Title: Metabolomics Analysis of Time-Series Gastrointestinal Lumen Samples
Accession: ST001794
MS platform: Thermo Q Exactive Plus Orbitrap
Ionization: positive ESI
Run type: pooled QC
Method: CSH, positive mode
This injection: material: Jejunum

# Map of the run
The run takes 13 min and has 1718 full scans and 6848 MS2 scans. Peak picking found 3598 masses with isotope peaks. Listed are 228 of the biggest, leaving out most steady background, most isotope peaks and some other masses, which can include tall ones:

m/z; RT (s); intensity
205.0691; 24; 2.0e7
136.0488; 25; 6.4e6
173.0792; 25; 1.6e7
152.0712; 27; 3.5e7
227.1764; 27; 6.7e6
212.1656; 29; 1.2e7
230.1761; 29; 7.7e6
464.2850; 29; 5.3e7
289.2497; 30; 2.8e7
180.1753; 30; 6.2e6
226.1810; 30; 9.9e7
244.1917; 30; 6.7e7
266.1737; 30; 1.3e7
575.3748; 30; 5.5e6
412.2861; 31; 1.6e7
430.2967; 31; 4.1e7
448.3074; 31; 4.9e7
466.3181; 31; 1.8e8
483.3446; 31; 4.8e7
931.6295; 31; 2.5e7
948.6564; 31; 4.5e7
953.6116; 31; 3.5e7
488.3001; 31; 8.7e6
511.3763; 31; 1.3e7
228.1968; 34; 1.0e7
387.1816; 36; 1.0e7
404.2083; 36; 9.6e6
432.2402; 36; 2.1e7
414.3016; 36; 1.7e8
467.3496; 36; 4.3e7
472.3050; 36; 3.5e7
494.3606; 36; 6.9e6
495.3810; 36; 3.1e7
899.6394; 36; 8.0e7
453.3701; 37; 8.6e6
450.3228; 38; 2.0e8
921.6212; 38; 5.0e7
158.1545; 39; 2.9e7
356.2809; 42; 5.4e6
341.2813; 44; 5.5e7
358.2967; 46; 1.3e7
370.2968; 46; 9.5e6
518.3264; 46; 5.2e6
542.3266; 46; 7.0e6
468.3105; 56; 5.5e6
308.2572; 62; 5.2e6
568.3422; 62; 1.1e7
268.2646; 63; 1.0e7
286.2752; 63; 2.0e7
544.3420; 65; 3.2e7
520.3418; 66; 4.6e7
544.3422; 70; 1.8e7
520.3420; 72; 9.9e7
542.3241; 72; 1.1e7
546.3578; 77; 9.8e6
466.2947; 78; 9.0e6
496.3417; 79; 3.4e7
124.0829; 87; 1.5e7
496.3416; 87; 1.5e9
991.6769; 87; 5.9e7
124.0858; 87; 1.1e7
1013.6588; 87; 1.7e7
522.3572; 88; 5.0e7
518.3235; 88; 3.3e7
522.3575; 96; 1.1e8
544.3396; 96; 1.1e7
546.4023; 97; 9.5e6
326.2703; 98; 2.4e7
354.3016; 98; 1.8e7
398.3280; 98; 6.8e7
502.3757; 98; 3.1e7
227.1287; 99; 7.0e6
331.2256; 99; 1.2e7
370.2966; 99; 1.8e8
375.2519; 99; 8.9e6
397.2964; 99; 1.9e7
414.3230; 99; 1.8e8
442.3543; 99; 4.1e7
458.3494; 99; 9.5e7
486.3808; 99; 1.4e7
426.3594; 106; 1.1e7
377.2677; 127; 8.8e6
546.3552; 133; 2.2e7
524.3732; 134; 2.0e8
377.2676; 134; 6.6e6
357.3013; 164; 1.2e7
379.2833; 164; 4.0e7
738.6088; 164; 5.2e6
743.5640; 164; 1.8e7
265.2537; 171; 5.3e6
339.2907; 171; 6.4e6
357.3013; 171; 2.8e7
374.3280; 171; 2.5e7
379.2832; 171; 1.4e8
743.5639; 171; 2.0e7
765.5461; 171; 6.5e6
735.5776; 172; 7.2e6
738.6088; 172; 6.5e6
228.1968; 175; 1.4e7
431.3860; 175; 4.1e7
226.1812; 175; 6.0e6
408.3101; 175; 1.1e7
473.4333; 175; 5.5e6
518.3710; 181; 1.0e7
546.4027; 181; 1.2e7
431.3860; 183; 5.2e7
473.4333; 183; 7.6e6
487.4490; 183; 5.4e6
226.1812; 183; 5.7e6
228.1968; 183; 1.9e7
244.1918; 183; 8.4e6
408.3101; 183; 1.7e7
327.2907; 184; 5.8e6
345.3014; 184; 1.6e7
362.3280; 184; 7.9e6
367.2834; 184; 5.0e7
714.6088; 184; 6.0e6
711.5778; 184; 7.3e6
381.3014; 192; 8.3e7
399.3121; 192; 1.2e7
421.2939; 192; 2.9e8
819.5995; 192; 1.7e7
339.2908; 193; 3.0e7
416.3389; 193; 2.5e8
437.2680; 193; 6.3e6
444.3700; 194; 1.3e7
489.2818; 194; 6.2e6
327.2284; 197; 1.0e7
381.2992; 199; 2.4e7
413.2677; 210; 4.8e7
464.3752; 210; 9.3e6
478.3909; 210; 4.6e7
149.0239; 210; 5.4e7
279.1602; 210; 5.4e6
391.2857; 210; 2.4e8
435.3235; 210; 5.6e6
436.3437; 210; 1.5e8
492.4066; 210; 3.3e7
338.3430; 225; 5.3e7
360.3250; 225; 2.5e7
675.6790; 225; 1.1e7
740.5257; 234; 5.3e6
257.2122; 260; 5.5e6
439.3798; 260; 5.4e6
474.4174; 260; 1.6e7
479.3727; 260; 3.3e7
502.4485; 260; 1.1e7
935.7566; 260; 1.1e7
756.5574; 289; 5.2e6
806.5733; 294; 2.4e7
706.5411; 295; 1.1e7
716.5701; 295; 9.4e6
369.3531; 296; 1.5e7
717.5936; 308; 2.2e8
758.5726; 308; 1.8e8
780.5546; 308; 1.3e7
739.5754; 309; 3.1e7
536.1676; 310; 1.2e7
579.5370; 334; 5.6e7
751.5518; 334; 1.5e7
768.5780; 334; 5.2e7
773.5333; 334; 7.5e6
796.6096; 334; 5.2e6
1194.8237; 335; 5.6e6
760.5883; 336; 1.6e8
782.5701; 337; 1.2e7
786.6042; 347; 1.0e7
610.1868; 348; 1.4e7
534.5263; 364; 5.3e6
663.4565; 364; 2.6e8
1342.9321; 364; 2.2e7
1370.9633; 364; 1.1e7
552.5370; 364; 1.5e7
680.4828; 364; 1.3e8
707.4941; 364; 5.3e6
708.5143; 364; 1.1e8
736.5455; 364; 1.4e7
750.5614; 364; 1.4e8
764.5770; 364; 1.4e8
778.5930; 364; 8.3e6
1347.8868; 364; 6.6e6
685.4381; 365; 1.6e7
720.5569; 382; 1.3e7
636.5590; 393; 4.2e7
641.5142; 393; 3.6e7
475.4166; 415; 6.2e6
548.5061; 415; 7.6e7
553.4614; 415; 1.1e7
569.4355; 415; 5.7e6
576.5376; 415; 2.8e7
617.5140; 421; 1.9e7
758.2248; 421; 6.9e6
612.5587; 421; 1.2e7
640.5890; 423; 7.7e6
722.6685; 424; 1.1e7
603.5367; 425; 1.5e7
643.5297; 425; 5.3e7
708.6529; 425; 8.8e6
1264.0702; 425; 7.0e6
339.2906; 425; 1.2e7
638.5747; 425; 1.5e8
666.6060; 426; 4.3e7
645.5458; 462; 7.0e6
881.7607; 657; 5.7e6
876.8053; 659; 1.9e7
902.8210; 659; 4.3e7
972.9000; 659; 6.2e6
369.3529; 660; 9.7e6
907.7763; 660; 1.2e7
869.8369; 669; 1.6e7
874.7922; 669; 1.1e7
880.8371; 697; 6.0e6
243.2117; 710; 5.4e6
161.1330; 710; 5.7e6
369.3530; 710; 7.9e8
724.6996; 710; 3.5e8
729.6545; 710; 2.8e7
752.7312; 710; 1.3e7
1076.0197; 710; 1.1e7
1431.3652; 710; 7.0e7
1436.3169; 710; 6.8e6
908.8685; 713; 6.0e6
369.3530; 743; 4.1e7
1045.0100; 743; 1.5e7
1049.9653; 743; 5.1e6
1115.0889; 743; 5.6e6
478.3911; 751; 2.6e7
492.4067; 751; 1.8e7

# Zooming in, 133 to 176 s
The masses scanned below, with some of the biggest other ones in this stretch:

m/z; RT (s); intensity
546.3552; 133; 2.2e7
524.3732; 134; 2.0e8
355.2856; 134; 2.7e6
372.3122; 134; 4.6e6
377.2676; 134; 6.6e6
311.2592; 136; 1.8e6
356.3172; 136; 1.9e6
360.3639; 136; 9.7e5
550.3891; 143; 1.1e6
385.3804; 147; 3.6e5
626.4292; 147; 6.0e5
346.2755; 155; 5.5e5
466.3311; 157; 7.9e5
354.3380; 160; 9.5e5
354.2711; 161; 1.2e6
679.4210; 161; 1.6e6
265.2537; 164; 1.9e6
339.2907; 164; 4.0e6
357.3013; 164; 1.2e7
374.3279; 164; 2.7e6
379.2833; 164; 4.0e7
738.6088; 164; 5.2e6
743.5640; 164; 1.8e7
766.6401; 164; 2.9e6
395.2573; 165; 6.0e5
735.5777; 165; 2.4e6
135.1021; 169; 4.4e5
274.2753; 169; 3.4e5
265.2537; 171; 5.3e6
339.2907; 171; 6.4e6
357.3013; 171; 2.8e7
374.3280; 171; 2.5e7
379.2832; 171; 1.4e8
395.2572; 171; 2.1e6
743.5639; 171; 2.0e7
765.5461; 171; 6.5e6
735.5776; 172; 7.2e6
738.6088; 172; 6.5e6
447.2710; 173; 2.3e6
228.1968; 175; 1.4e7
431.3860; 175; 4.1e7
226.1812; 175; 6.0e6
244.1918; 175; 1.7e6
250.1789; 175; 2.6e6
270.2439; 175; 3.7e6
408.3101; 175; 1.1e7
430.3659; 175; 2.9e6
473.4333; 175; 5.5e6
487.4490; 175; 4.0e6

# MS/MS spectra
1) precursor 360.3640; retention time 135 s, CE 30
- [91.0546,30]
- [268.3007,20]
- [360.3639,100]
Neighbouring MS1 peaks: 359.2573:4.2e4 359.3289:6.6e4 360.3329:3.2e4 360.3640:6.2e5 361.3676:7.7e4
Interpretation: The ion is C25H46N+. Likely class: Benzene and substituted derivatives.
Peak assignments:
  m/z 360.3639 C25H46N+ precursor
  m/z 268.3007 C18H38N+ loss of C7H8
  m/z 91.0546 C7H7+

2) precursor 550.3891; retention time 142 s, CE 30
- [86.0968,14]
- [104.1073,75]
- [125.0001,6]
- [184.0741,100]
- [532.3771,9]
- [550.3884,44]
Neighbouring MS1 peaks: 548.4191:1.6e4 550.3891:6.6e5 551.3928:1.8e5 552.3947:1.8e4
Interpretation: [M+H]+ of LPC 20:1, C28H56NO7P (rule-based lipid annotation). Double-bond position and branching are not determined.
Peak assignments:
  m/z 550.3884 C28H57NO7P+ precursor
  m/z 532.3771 C28H55NO6P+ loss of H2O
  m/z 184.0741 C5H15NO4P+
  m/z 125.0001 C2H6O4P+
  m/z 104.1073 C5H14NO+
  m/z 86.0968 C5H12N+

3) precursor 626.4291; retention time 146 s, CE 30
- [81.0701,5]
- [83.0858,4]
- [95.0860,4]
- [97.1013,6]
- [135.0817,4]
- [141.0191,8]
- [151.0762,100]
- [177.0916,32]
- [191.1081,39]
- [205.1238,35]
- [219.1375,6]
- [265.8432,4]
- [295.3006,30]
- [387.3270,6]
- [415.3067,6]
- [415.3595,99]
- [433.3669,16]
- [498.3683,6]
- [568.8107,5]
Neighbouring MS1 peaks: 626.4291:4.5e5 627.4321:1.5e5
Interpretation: Likely formula C34H56O9 ([M+NH4]+, ion C34H60NO9+). Likely class: Prenol lipids.
Peak assignments:
  m/z 415.3595 C28H47O2+
  m/z 415.3067 C23H43O6+
  m/z 387.3270 C26H43O2+
  m/z 295.3006 C20H39O+
  m/z 205.1238 C13H17O2+
  m/z 191.1081 C12H15O2+
  m/z 177.0916 C11H13O2+
  m/z 151.0762 C9H11O2+
  m/z 141.0191 C6H5O4+
  m/z 135.0817 C9H11O+
  m/z 97.1013 C7H13+
  m/z 95.0860 C7H11+
  m/z 83.0858 C6H11+
  m/z 81.0701 C6H9+

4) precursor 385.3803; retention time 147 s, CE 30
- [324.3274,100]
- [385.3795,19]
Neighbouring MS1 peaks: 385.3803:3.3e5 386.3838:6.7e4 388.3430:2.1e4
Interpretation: Best ion formula, uncertain: C23H49N2O2+.
Peak assignments:
  m/z 385.3795 C23H49N2O2+ precursor
  m/z 324.3274 C21H42NO+ loss of C2H7NO
Ranked candidates for C23H48N2O2 [M+H]+:
  N,N-dimethyl-3-(octadecanoylamino)propan-1-amine oxide, CCCCCCCCCCCCCCCCCC(=O)NCCC[N+](C)(C)[O-], p=33%
  N-[2-(2-hydroxyethylamino)ethyl]nonadecanamide, CCCCCCCCCCCCCCCCCCC(=O)NCCNCCO, p=5%
  other, p=62%

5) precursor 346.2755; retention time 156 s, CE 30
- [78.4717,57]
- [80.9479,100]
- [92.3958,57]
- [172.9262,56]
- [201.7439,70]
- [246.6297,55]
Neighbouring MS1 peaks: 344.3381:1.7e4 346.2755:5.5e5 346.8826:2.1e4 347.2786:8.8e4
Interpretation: The ion is C22H36NO2+. This scan alone may not settle the call. Some main peaks are unassigned, so the spectrum may be mixed.

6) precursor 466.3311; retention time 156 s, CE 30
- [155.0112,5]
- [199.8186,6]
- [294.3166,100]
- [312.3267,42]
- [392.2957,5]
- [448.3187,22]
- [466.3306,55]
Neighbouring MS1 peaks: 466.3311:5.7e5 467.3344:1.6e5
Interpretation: Likely formula C23H48NO6P ([M+H]+, ion C23H49NO6P+).
Peak assignments:
  m/z 466.3306 C23H49NO6P+ precursor
  m/z 312.3267 C20H42NO+
  m/z 294.3166 C20H40N+
  m/z 155.0112 C3H8O5P+

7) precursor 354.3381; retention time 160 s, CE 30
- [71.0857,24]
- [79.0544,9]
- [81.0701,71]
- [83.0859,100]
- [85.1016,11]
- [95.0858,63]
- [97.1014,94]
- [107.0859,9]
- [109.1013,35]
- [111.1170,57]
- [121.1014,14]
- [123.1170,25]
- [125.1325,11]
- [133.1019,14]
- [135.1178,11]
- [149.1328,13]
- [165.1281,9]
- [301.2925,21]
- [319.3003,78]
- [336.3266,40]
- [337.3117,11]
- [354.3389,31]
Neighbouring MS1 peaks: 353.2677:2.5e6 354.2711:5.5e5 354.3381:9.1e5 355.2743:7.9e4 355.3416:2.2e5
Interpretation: The ion is C22H44NO2+.
Peak assignments:
  m/z 354.3389 C22H44NO2+ precursor
  m/z 337.3117 C22H41O2+ loss of NH3
  m/z 336.3266 C22H42NO+ loss of H2O
  m/z 319.3003 C22H39O+ loss of H2O + NH3
  m/z 165.1281 C11H17O+
  m/z 149.1328 C11H17+
  m/z 135.1178 C10H15+
  m/z 133.1019 C10H13+
  m/z 125.1325 C9H17+
  m/z 123.1170 C9H15+
  m/z 121.1014 C9H13+
  m/z 111.1170 C8H15+
  m/z 109.1013 C8H13+
  m/z 107.0859 C8H11+
  m/z 97.1014 C7H13+
  m/z 95.0858 C7H11+
  m/z 85.1016 C6H13+
  m/z 83.0859 C6H11+
  m/z 81.0701 C6H9+
  m/z 79.0544 C6H7+
  m/z 71.0857 C5H11+

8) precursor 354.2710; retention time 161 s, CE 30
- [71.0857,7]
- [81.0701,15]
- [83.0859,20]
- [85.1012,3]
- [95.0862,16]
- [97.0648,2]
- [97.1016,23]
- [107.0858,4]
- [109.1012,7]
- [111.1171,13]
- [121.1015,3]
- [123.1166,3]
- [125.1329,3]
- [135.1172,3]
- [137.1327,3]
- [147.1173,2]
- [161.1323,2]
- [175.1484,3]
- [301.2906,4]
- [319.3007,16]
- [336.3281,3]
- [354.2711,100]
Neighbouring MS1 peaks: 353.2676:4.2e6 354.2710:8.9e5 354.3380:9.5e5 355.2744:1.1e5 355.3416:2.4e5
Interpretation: Small ions: 147.1173 C11H15+, 137.1327 C10H17+, 135.1172 C10H15+, 125.1329 C9H17+, 121.1015 C9H13+, 111.1171 C8H15+, 109.1012 C8H13+, 107.0858 C8H11+, 97.1016 C7H13+, 97.0648 C6H9O+, 95.0862 C7H11+, 85.1012 C6H13+, 83.0859 C6H11+, 81.0701 C6H9+, 71.0857 C5H11+. The spectrum may be mixed.

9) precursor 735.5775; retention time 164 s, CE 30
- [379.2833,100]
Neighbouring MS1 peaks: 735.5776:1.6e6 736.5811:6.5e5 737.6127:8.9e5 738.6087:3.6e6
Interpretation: Best ion formula, uncertain: C42H80NaO8+.
Peak assignments:
  m/z 379.2833 C21H40NaO4+

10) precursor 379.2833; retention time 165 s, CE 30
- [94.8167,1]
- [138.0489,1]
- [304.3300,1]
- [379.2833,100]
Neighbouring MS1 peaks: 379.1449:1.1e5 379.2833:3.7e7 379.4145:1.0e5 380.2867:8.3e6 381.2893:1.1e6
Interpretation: The ion is C21H40NaO4+. Another ion of the same compound would help confirm this.

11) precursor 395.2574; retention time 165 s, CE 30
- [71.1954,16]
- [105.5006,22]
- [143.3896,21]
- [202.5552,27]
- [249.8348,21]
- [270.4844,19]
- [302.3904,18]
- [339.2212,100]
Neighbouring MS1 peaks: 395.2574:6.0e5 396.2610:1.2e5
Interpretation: Elutes with scan 10, and together they fit one molecule, C21H40O4, as [M+Na]+ there and [M+K]+ here. The ion is then C21H40KO4+.

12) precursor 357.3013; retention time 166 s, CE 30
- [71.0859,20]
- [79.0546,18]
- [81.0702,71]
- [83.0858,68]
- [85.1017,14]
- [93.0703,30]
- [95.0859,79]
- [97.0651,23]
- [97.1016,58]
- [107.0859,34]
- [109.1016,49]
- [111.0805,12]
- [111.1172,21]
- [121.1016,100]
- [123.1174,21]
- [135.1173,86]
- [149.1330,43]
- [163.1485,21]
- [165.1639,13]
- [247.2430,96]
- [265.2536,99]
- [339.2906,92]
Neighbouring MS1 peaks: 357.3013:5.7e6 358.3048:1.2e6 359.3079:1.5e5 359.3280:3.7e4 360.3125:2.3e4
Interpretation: Elutes with scan 10, and together they fit one molecule, C21H40O4, as [M+Na]+ there and [M+H]+ here. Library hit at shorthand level: MG 18:1 | C21H40O4 | [M+H]+. Compound class: monoacylglycerol.
Peak assignments:
  m/z 339.2906 C21H39O3+ loss of H2O
  m/z 265.2536 C18H33O+ loss of C3H8O3
  m/z 247.2430 C18H31+
  m/z 165.1639 C12H21+
  m/z 163.1485 C12H19+
  m/z 149.1330 C11H17+
  m/z 135.1173 C10H15+
  m/z 123.1174 C9H15+
  m/z 121.1016 C9H13+
  m/z 111.1172 C8H15+
  m/z 111.0805 C7H11O+
  m/z 109.1016 C8H13+
  m/z 107.0859 C8H11+
  m/z 97.1016 C7H13+
  m/z 97.0651 C6H9O+
  m/z 95.0859 C7H11+
  m/z 93.0703 C7H9+
  m/z 85.1017 C6H13+
  m/z 83.0858 C6H11+
  m/z 81.0702 C6H9+

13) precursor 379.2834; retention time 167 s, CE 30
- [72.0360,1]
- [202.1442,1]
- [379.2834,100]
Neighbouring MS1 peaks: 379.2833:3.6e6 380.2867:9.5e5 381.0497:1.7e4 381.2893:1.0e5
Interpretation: Elutes with scan 12, and together they fit one molecule, C21H40O4, as [M+H]+ there and [M+Na]+ here. So this ion is probably C21H40NaO4+.

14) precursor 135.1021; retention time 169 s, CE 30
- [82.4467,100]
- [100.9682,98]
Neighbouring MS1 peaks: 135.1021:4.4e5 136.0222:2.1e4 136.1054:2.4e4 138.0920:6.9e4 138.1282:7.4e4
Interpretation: The ion is C6H15O3+. This scan alone may not settle the call. Some main peaks are unassigned, so the spectrum may be mixed.

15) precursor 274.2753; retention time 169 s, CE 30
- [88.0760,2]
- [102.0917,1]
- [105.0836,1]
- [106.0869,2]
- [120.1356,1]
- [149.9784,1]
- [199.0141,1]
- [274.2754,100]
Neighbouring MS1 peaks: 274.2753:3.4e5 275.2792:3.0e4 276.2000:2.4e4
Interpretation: [M+H]+ of C16H35NO2; a weak lead is Lauryldiethanolamine, CCCCCCCCCCCCN(CCO)CCO or something close to it.
Peak assignments:
  m/z 274.2754 C16H36NO2+ precursor
  m/z 106.0869 C4H12NO2+
  m/z 102.0917 C5H12NO+
  m/z 88.0760 C4H10NO+

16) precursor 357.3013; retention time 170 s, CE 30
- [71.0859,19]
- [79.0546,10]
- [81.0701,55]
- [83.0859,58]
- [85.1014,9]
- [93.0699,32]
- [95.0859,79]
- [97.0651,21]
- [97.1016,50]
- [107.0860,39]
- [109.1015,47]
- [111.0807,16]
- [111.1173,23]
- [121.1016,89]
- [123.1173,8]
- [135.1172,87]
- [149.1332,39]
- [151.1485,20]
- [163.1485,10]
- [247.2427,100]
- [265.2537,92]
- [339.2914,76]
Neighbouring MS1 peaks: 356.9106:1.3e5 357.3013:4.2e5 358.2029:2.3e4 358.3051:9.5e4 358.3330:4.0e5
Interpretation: [M+H]+ of MG 18:1, C21H40O4; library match, given at the level the spectrum supports. The chain is known only by its carbons and double bonds. Belongs to monoacylglycerol.
Peak assignments:
  m/z 339.2914 C21H39O3+ loss of H2O
  m/z 265.2537 C18H33O+ loss of C3H8O3
  m/z 247.2427 C18H31+
  m/z 163.1485 C12H19+
  m/z 151.1485 C11H19+
  m/z 149.1332 C11H17+
  m/z 135.1172 C10H15+
  m/z 123.1173 C9H15+
  m/z 121.1016 C9H13+
  m/z 111.1173 C8H15+
  m/z 111.0807 C7H11O+
  m/z 109.1015 C8H13+
  m/z 107.0860 C8H11+
  m/z 97.1016 C7H13+
  m/z 97.0651 C6H9O+
  m/z 95.0859 C7H11+
  m/z 93.0699 C7H9+
  m/z 85.1014 C6H13+
  m/z 83.0859 C6H11+
  m/z 81.0701 C6H9+

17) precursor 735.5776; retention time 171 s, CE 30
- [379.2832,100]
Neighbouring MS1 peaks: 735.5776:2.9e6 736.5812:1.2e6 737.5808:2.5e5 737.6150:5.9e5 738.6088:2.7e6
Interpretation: Comes out with scan 16, and together they fit one molecule, C21H40O4, as [M+H]+ there and [2M+Na]+ here. Lipid MG 18:1 (C21H40O4, [2M+Na]+); chains and positions are not fixed. Another ion of the same compound would help confirm this.
Peak assignments:
  m/z 379.2832 C21H40NaO4+

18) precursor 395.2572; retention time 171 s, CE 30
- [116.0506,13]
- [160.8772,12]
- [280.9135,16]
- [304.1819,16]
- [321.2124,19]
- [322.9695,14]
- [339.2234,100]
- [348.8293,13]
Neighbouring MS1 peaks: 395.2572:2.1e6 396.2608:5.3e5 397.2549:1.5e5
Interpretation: Comes out with scan 16, and together they fit one molecule, C21H40O4, as [M+H]+ there and [M+K]+ here. The ion is then C21H40KO4+.

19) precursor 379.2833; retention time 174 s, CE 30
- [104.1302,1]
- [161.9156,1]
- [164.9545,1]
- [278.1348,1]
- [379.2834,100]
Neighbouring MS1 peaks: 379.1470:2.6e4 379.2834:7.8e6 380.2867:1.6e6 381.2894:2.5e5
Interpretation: Elutes with scan 16, and the two masses fit one molecule, C21H40O4, as [M+H]+ there and [M+Na]+ here. The ion is then C21H40NaO4+.

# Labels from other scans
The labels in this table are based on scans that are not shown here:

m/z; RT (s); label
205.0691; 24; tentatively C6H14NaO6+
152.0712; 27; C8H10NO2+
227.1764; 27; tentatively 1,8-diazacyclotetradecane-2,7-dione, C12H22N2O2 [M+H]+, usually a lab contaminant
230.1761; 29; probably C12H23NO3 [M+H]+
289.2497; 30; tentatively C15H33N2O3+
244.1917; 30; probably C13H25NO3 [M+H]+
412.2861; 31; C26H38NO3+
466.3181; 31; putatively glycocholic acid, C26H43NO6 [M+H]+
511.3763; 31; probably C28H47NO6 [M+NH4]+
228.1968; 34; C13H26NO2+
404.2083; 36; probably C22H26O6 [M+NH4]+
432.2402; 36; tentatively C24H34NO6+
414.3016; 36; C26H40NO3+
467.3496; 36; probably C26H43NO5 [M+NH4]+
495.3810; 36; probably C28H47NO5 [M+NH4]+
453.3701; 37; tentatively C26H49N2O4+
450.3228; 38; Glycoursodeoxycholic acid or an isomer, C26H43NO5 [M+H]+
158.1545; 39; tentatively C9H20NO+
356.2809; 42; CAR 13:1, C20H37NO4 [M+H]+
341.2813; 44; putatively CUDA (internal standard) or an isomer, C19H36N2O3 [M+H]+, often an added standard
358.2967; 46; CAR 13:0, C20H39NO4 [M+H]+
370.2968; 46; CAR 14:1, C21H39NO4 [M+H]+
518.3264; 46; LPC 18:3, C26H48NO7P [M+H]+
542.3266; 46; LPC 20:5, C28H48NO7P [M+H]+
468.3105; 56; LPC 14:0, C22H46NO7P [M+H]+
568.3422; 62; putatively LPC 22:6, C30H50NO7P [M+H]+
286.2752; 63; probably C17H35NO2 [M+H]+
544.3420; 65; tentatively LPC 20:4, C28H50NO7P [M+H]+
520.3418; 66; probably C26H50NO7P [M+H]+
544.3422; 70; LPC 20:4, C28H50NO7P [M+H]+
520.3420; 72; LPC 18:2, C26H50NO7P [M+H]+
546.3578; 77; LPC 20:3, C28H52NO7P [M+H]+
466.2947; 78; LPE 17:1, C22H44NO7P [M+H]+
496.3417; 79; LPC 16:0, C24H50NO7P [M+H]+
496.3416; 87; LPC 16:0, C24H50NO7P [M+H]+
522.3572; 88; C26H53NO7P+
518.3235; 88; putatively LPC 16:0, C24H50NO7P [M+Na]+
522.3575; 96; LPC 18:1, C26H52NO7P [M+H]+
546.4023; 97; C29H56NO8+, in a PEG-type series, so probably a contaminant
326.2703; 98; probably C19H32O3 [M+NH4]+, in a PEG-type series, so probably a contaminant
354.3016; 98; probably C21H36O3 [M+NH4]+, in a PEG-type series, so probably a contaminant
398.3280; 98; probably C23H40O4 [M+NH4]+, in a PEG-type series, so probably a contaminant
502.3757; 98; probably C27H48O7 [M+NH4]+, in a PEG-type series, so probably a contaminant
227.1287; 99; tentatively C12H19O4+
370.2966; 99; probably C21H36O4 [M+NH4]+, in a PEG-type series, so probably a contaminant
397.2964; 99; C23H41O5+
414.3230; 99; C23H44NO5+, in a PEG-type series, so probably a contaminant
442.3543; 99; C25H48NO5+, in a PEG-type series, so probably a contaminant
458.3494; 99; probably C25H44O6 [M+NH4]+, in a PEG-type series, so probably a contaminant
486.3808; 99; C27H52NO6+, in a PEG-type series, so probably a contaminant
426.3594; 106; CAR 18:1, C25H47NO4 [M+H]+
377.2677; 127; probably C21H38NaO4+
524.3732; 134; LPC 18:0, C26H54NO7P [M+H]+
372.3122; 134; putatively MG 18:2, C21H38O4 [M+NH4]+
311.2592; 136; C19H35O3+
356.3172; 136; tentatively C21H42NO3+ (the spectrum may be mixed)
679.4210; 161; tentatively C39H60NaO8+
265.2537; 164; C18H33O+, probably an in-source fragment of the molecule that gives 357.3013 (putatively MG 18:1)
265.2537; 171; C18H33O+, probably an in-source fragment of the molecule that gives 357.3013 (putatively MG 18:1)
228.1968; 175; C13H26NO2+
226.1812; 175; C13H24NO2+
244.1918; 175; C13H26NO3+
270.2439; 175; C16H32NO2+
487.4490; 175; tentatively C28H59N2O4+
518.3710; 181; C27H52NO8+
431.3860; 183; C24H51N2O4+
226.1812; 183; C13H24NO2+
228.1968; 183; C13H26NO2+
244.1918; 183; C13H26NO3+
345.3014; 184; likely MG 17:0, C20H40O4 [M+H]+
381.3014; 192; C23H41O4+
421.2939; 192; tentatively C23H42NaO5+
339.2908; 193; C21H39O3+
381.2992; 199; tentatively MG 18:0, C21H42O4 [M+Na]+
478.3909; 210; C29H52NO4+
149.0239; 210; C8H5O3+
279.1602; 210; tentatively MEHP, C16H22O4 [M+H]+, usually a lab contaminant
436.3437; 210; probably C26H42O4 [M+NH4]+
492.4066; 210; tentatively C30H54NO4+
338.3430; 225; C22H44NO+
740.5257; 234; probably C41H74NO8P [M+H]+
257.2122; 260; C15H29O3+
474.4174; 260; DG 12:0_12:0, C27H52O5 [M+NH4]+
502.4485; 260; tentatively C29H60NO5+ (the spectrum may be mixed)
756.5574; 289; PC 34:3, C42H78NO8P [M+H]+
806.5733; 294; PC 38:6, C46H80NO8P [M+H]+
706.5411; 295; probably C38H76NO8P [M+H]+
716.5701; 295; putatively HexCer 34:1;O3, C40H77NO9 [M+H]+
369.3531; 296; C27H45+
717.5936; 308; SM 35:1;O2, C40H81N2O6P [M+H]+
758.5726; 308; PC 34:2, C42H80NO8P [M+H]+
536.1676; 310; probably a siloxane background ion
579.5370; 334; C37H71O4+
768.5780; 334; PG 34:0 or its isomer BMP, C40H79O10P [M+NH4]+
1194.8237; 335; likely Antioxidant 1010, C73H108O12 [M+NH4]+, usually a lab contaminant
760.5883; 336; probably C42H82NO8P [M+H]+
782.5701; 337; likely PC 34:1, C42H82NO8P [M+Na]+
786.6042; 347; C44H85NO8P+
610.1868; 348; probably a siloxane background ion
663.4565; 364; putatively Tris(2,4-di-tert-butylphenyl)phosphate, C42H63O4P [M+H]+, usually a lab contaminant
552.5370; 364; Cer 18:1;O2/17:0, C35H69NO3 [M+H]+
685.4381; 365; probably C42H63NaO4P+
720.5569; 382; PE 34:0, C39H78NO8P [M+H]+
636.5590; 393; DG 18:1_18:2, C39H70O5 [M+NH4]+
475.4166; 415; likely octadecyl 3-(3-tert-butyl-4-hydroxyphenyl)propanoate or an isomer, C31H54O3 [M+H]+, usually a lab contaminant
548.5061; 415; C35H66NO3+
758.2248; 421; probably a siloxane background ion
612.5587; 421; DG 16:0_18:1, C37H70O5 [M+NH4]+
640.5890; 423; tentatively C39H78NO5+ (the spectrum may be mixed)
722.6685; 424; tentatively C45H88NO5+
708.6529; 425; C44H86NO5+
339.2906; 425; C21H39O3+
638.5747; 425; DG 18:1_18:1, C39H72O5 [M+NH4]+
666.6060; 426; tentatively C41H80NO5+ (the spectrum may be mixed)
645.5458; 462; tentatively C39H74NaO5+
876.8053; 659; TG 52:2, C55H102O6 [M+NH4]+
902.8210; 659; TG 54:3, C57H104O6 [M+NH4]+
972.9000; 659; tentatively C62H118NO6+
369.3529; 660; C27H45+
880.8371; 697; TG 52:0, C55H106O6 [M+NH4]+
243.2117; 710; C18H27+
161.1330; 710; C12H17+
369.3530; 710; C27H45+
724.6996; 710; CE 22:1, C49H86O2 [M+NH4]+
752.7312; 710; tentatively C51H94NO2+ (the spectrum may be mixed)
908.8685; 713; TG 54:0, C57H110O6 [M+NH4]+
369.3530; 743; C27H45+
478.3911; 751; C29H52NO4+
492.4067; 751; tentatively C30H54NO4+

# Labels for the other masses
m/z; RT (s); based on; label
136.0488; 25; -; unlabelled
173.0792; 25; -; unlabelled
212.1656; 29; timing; probably [M+H-H2O]+ of the molecule that gives 230.1761 (C12H23NO3)
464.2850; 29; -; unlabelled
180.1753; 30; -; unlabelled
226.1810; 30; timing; probably [M+H-H2O]+ of the molecule that gives 244.1917 (C13H25NO3)
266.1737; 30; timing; probably [M+Na]+ of the molecule that gives 244.1917 (C13H25NO3)
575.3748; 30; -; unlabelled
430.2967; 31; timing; probably [M+H-2H2O]+ of the molecule that gives 466.3181 (putatively glycocholic acid)
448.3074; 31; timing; probably [M+H-H2O]+ of the molecule that gives 466.3181 (putatively glycocholic acid)
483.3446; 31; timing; probably [M+NH4]+ of the molecule that gives 466.3181 (putatively glycocholic acid)
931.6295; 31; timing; probably [2M+H]+ of the molecule that gives 466.3181 (putatively glycocholic acid)
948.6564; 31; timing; probably [2M+NH4]+ of the molecule that gives 466.3181 (putatively glycocholic acid)
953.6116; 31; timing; probably [2M+Na]+ of the molecule that gives 466.3181 (putatively glycocholic acid)
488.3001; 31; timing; probably [M+Na]+ of the molecule that gives 466.3181 (putatively glycocholic acid)
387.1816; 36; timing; probably [M+H]+ of the molecule that gives 404.2083 (C22H26O6)
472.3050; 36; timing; probably [M+Na]+ of the molecule that gives 467.3496 (C26H43NO5)
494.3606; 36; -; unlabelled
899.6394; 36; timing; probably [2M+H]+ of the molecule that gives 467.3496 (C26H43NO5)
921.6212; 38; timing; probably [2M+Na]+ of the molecule that gives 450.3228 (Glycoursodeoxycholic acid or an isomer)
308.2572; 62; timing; probably [M+Na]+ of the molecule that gives 286.2752 (C17H35NO2)
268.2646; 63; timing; probably [M+H-H2O]+ of the molecule that gives 286.2752 (C17H35NO2)
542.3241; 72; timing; probably [M+Na]+ of the molecule that gives 520.3420 (LPC 18:2)
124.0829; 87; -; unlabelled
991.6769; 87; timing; probably [2M+H]+ of the molecule that gives 496.3416 (LPC 16:0)
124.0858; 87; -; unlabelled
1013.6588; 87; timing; probably [2M+Na]+ of the molecule that gives 496.3416 (LPC 16:0)
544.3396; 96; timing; probably [M+Na]+ of the molecule that gives 522.3575 (LPC 18:1)
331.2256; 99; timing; probably [M+Na]+ of the molecule that gives 326.2703 (C19H32O3), in a PEG-type series, so probably a contaminant
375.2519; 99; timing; probably [M+Na]+ of the molecule that gives 370.2966 (C21H36O4), in a PEG-type series, so probably a contaminant
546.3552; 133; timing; probably [M+Na]+ of the molecule that gives 524.3732 (LPC 18:0)
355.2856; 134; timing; probably [M+H]+ of the molecule that gives 372.3122 (putatively MG 18:2)
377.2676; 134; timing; probably [M+Na]+ of the molecule that gives 372.3122 (putatively MG 18:2)
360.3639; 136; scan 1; C25H46N+
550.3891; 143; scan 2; LPC 20:1, C28H56NO7P [M+H]+
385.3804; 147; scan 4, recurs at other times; tentatively C23H49N2O2+ (perhaps background, or a peak's tail)
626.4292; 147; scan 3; probably C34H56O9 [M+NH4]+
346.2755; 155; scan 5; probably C22H36NO2+ (the spectrum may be mixed)
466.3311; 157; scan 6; probably C23H48NO6P [M+H]+
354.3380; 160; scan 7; C22H44NO2+
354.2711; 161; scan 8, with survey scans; probably an isotope peak of 353.2676
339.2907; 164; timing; probably [M+H-H2O]+ of the molecule that gives 357.3013 (putatively MG 18:1)
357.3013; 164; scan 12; putatively MG 18:1, C21H40O4 [M+H]+
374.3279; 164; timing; probably [M+NH4]+ of the molecule that gives 357.3013 (putatively MG 18:1)
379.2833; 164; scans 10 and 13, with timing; probably [M+Na]+ of the molecule that gives 357.3013 (putatively MG 18:1)
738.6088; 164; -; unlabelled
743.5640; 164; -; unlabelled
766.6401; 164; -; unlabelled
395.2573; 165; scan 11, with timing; probably [M+K]+ of the molecule that gives 357.3013 (putatively MG 18:1)
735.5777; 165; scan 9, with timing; probably [2M+Na]+ of the molecule that gives 357.3013 (putatively MG 18:1)
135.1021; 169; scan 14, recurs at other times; probably C6H15O3+ (the spectrum may be mixed) (perhaps background, or a peak's tail)
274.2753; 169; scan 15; tentatively Lauryldiethanolamine or an isomer, C16H35NO2 [M+H]+, usually a lab contaminant
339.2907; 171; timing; probably [M+H-H2O]+ of the molecule that gives 357.3013 (putatively MG 18:1)
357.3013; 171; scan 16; putatively MG 18:1, C21H40O4 [M+H]+
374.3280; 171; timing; probably [M+NH4]+ of the molecule that gives 357.3013 (putatively MG 18:1)
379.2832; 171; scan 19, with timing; probably [M+Na]+ of the molecule that gives 357.3013 (putatively MG 18:1)
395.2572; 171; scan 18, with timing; probably [M+K]+ of the molecule that gives 357.3013 (putatively MG 18:1)
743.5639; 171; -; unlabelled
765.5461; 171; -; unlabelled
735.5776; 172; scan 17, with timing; probably [2M+Na]+ of the molecule that gives 357.3013 (putatively MG 18:1)
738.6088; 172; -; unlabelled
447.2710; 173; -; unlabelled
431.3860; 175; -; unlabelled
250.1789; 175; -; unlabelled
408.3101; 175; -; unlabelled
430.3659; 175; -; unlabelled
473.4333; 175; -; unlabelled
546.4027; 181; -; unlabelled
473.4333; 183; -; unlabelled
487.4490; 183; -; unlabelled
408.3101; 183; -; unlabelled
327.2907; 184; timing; probably [M+H-H2O]+ of the molecule that gives 345.3014 (likely MG 17:0)
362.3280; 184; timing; probably [M+NH4]+ of the molecule that gives 345.3014 (likely MG 17:0)
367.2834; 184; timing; probably [M+Na]+ of the molecule that gives 345.3014 (likely MG 17:0)
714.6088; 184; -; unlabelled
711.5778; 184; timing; probably [2M+Na]+ of the molecule that gives 345.3014 (likely MG 17:0)
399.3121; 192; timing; probably [M+H]+ of the molecule that gives 421.2939 (tentatively C23H42O5)
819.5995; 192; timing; probably [2M+Na]+ of the molecule that gives 421.2939 (tentatively C23H42O5)
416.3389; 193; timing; probably [M+NH4]+ of the molecule that gives 421.2939 (tentatively C23H42O5)
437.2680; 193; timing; probably [M+K]+ of the molecule that gives 421.2939 (tentatively C23H42O5)
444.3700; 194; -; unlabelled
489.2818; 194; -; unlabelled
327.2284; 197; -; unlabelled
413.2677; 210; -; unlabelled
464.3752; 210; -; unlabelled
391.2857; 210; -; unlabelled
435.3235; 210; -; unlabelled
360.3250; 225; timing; probably [M+Na]+ of the molecule that gives 338.3430 (C22H43NO)
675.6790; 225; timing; probably [2M+H]+ of the molecule that gives 338.3430 (C22H43NO)
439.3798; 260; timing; probably [M+H-H2O]+ of the molecule that gives 474.4174 (DG 12:0_12:0)
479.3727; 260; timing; probably [M+Na]+ of the molecule that gives 474.4174 (DG 12:0_12:0)
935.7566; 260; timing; probably [2M+Na]+ of the molecule that gives 474.4174 (DG 12:0_12:0)
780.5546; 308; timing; probably [M+Na]+ of the molecule that gives 758.5726 (PC 34:2)
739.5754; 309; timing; probably [M+Na]+ of the molecule that gives 717.5936 (SM 35:1;O2)
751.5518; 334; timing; probably [M+H]+ of the molecule that gives 768.5780 (PG 34:0 or its isomer BMP)
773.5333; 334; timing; probably [M+Na]+ of the molecule that gives 768.5780 (PG 34:0 or its isomer BMP)
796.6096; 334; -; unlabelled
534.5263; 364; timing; probably [M+H-H2O]+ of the molecule that gives 552.5370 (Cer 18:1;O2/17:0)
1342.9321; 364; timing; probably [2M+NH4]+ of the molecule that gives 663.4565 (putatively Tris(2,4-di-tert-butylphenyl)phosphate), usually a lab contaminant
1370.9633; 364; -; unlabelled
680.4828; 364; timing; probably [M+NH4]+ of the molecule that gives 663.4565 (putatively Tris(2,4-di-tert-butylphenyl)phosphate), usually a lab contaminant
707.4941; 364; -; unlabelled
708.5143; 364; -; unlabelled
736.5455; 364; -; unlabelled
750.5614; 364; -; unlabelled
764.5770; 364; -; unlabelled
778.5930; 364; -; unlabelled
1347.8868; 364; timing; probably [2M+Na]+ of the molecule that gives 663.4565 (putatively Tris(2,4-di-tert-butylphenyl)phosphate), usually a lab contaminant
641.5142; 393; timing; probably [M+Na]+ of the molecule that gives 636.5590 (DG 18:1_18:2)
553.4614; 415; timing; probably [M+Na]+ of the molecule that gives 548.5061 (C35H62O3)
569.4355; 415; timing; probably [M+K]+ of the molecule that gives 548.5061 (C35H62O3)
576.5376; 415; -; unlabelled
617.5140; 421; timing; probably [M+Na]+ of the molecule that gives 612.5587 (DG 16:0_18:1)
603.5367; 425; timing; probably [M+H-H2O]+ of the molecule that gives 638.5747 (DG 18:1_18:1)
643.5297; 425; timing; probably [M+Na]+ of the molecule that gives 638.5747 (DG 18:1_18:1)
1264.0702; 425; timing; probably [2M+Na]+ of the molecule that gives 638.5747 (DG 18:1_18:1)
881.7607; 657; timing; probably [M+Na]+ of the molecule that gives 876.8053 (TG 52:2)
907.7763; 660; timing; probably [M+Na]+ of the molecule that gives 902.8210 (TG 54:3)
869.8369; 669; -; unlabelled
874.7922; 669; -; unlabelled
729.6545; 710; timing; probably [M+Na]+ of the molecule that gives 724.6996 (CE 22:1)
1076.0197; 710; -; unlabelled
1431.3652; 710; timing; probably [2M+NH4]+ of the molecule that gives 724.6996 (CE 22:1)
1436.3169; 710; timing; probably [2M+Na]+ of the molecule that gives 724.6996 (CE 22:1)
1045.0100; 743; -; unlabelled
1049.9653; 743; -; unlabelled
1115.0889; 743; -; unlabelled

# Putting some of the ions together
- At 29 s, 2 masses probably come from one molecule, C12H23NO3: 230.1761 [M+H]+ and 212.1656 [M+H-H2O]+.
- At 30 s, 3 masses probably come from one molecule, C13H25NO3: 244.1917 [M+H]+, 266.1737 [M+Na]+ and 226.1810 [M+H-H2O]+.
- At 31 s, 8 masses probably come from one molecule, putatively glycocholic acid (C26H43NO6): 466.3181 [M+H]+, 488.3001 [M+Na]+, 483.3446 [M+NH4]+, 448.3074 [M+H-H2O]+, 430.2967 [M+H-2H2O]+, 931.6295 [2M+H]+, 953.6116 [2M+Na]+ and 948.6564 [2M+NH4]+.
- At 36 s, 2 masses probably come from one molecule, C22H26O6: 404.2083 [M+NH4]+ and 387.1816 [M+H]+.
- At 36 s, 3 masses probably come from one molecule, C26H43NO5: 467.3496 [M+NH4]+, 472.3050 [M+Na]+ and 899.6394 [2M+H]+.
- At 38 s, 2 masses probably come from one molecule, Glycoursodeoxycholic acid or an isomer (C26H43NO5): 450.3228 [M+H]+ and 921.6212 [2M+Na]+.
- At 63 s, 3 masses probably come from one molecule, C17H35NO2: 286.2752 [M+H]+, 308.2572 [M+Na]+ and 268.2646 [M+H-H2O]+.
- At 72 s, 2 masses probably come from one molecule, LPC 18:2 (C26H50NO7P): 520.3420 [M+H]+ and 542.3241 [M+Na]+.
- At 87 s, 3 masses probably come from one molecule, LPC 16:0 (C24H50NO7P): 496.3416 [M+H]+, 991.6769 [2M+H]+ and 1013.6588 [2M+Na]+.
- At 96 s, 2 masses probably come from one molecule, LPC 18:1 (C26H52NO7P): 522.3575 [M+H]+ and 544.3396 [M+Na]+.
- At 98 s, 2 masses probably come from one molecule, C19H32O3, in a PEG-type series, so probably a contaminant: 326.2703 [M+NH4]+ and 331.2256 [M+Na]+.
- At 99 s, 2 masses probably come from one molecule, C21H36O4, in a PEG-type series, so probably a contaminant: 370.2966 [M+NH4]+ and 375.2519 [M+Na]+.
- At 134 s, 2 masses probably come from one molecule, LPC 18:0 (C26H54NO7P): 524.3732 [M+H]+ and 546.3552 [M+Na]+.
- At 134 s, 3 masses probably come from one molecule, putatively MG 18:2 (C21H38O4): 372.3122 [M+NH4]+, 355.2856 [M+H]+ and 377.2676 [M+Na]+.
- At 164 s, 7 masses probably come from one molecule, putatively MG 18:1 (C21H40O4): 357.3013 [M+H]+, 379.2833 [M+Na]+, 374.3279 [M+NH4]+, 395.2573 [M+K]+, 339.2907 [M+H-H2O]+, 735.5777 [2M+Na]+ and 265.2537 fragment.
- At 171 s, 7 masses probably come from one molecule, putatively MG 18:1 (C21H40O4): 357.3013 [M+H]+, 379.2832 [M+Na]+, 374.3280 [M+NH4]+, 395.2572 [M+K]+, 339.2907 [M+H-H2O]+, 735.5776 [2M+Na]+ and 265.2537 fragment.
- At 184 s, 5 masses probably come from one molecule, likely MG 17:0 (C20H40O4): 345.3014 [M+H]+, 367.2834 [M+Na]+, 362.3280 [M+NH4]+, 327.2907 [M+H-H2O]+ and 711.5778 [2M+Na]+.
- At 192 s, 5 masses probably come from one molecule, C23H42O5: 421.2939 [M+Na]+, 399.3121 [M+H]+, 416.3389 [M+NH4]+, 437.2680 [M+K]+ and 819.5995 [2M+Na]+.
- At 225 s, 3 masses probably come from one molecule, C22H43NO: 338.3430 [M+H]+, 360.3250 [M+Na]+ and 675.6790 [2M+H]+.
- At 260 s, 4 masses probably come from one molecule, DG 12:0_12:0 (C27H52O5): 474.4174 [M+NH4]+, 479.3727 [M+Na]+, 439.3798 [M+H-H2O]+ and 935.7566 [2M+Na]+.
- At 308 s, 2 masses probably come from one molecule, SM 35:1;O2 (C40H81N2O6P): 717.5936 [M+H]+ and 739.5754 [M+Na]+.
- At 308 s, 2 masses probably come from one molecule, PC 34:2 (C42H80NO8P): 758.5726 [M+H]+ and 780.5546 [M+Na]+.
- At 334 s, 3 masses probably come from one molecule, PG 34:0 or its isomer BMP (C40H79O10P): 768.5780 [M+NH4]+, 751.5518 [M+H]+ and 773.5333 [M+Na]+.
- At 364 s, 4 masses probably come from one molecule, putatively Tris(2,4-di-tert-butylphenyl)phosphate (C42H63O4P), usually a lab contaminant: 663.4565 [M+H]+, 680.4828 [M+NH4]+, 1347.8868 [2M+Na]+ and 1342.9321 [2M+NH4]+.
- At 364 s, 2 masses probably come from one molecule, Cer 18:1;O2/17:0 (C35H69NO3): 552.5370 [M+H]+ and 534.5263 [M+H-H2O]+.
- At 393 s, 2 masses probably come from one molecule, DG 18:1_18:2 (C39H70O5): 636.5590 [M+NH4]+ and 641.5142 [M+Na]+.
- At 415 s, 3 masses probably come from one molecule, C35H62O3: 548.5061 [M+NH4]+, 553.4614 [M+Na]+ and 569.4355 [M+K]+.
- At 421 s, 2 masses probably come from one molecule, DG 16:0_18:1 (C37H70O5): 612.5587 [M+NH4]+ and 617.5140 [M+Na]+.
- At 425 s, 4 masses probably come from one molecule, DG 18:1_18:1 (C39H72O5): 638.5747 [M+NH4]+, 643.5297 [M+Na]+, 603.5367 [M+H-H2O]+ and 1264.0702 [2M+Na]+.
- At 659 s, 2 masses probably come from one molecule, TG 52:2 (C55H102O6): 876.8053 [M+NH4]+ and 881.7607 [M+Na]+.
- At 659 s, 2 masses probably come from one molecule, TG 54:3 (C57H104O6): 902.8210 [M+NH4]+ and 907.7763 [M+Na]+.
- At 710 s, 4 masses probably come from one molecule, CE 22:1 (C49H86O2): 724.6996 [M+NH4]+, 729.6545 [M+Na]+, 1436.3169 [2M+Na]+ and 1431.3652 [2M+NH4]+.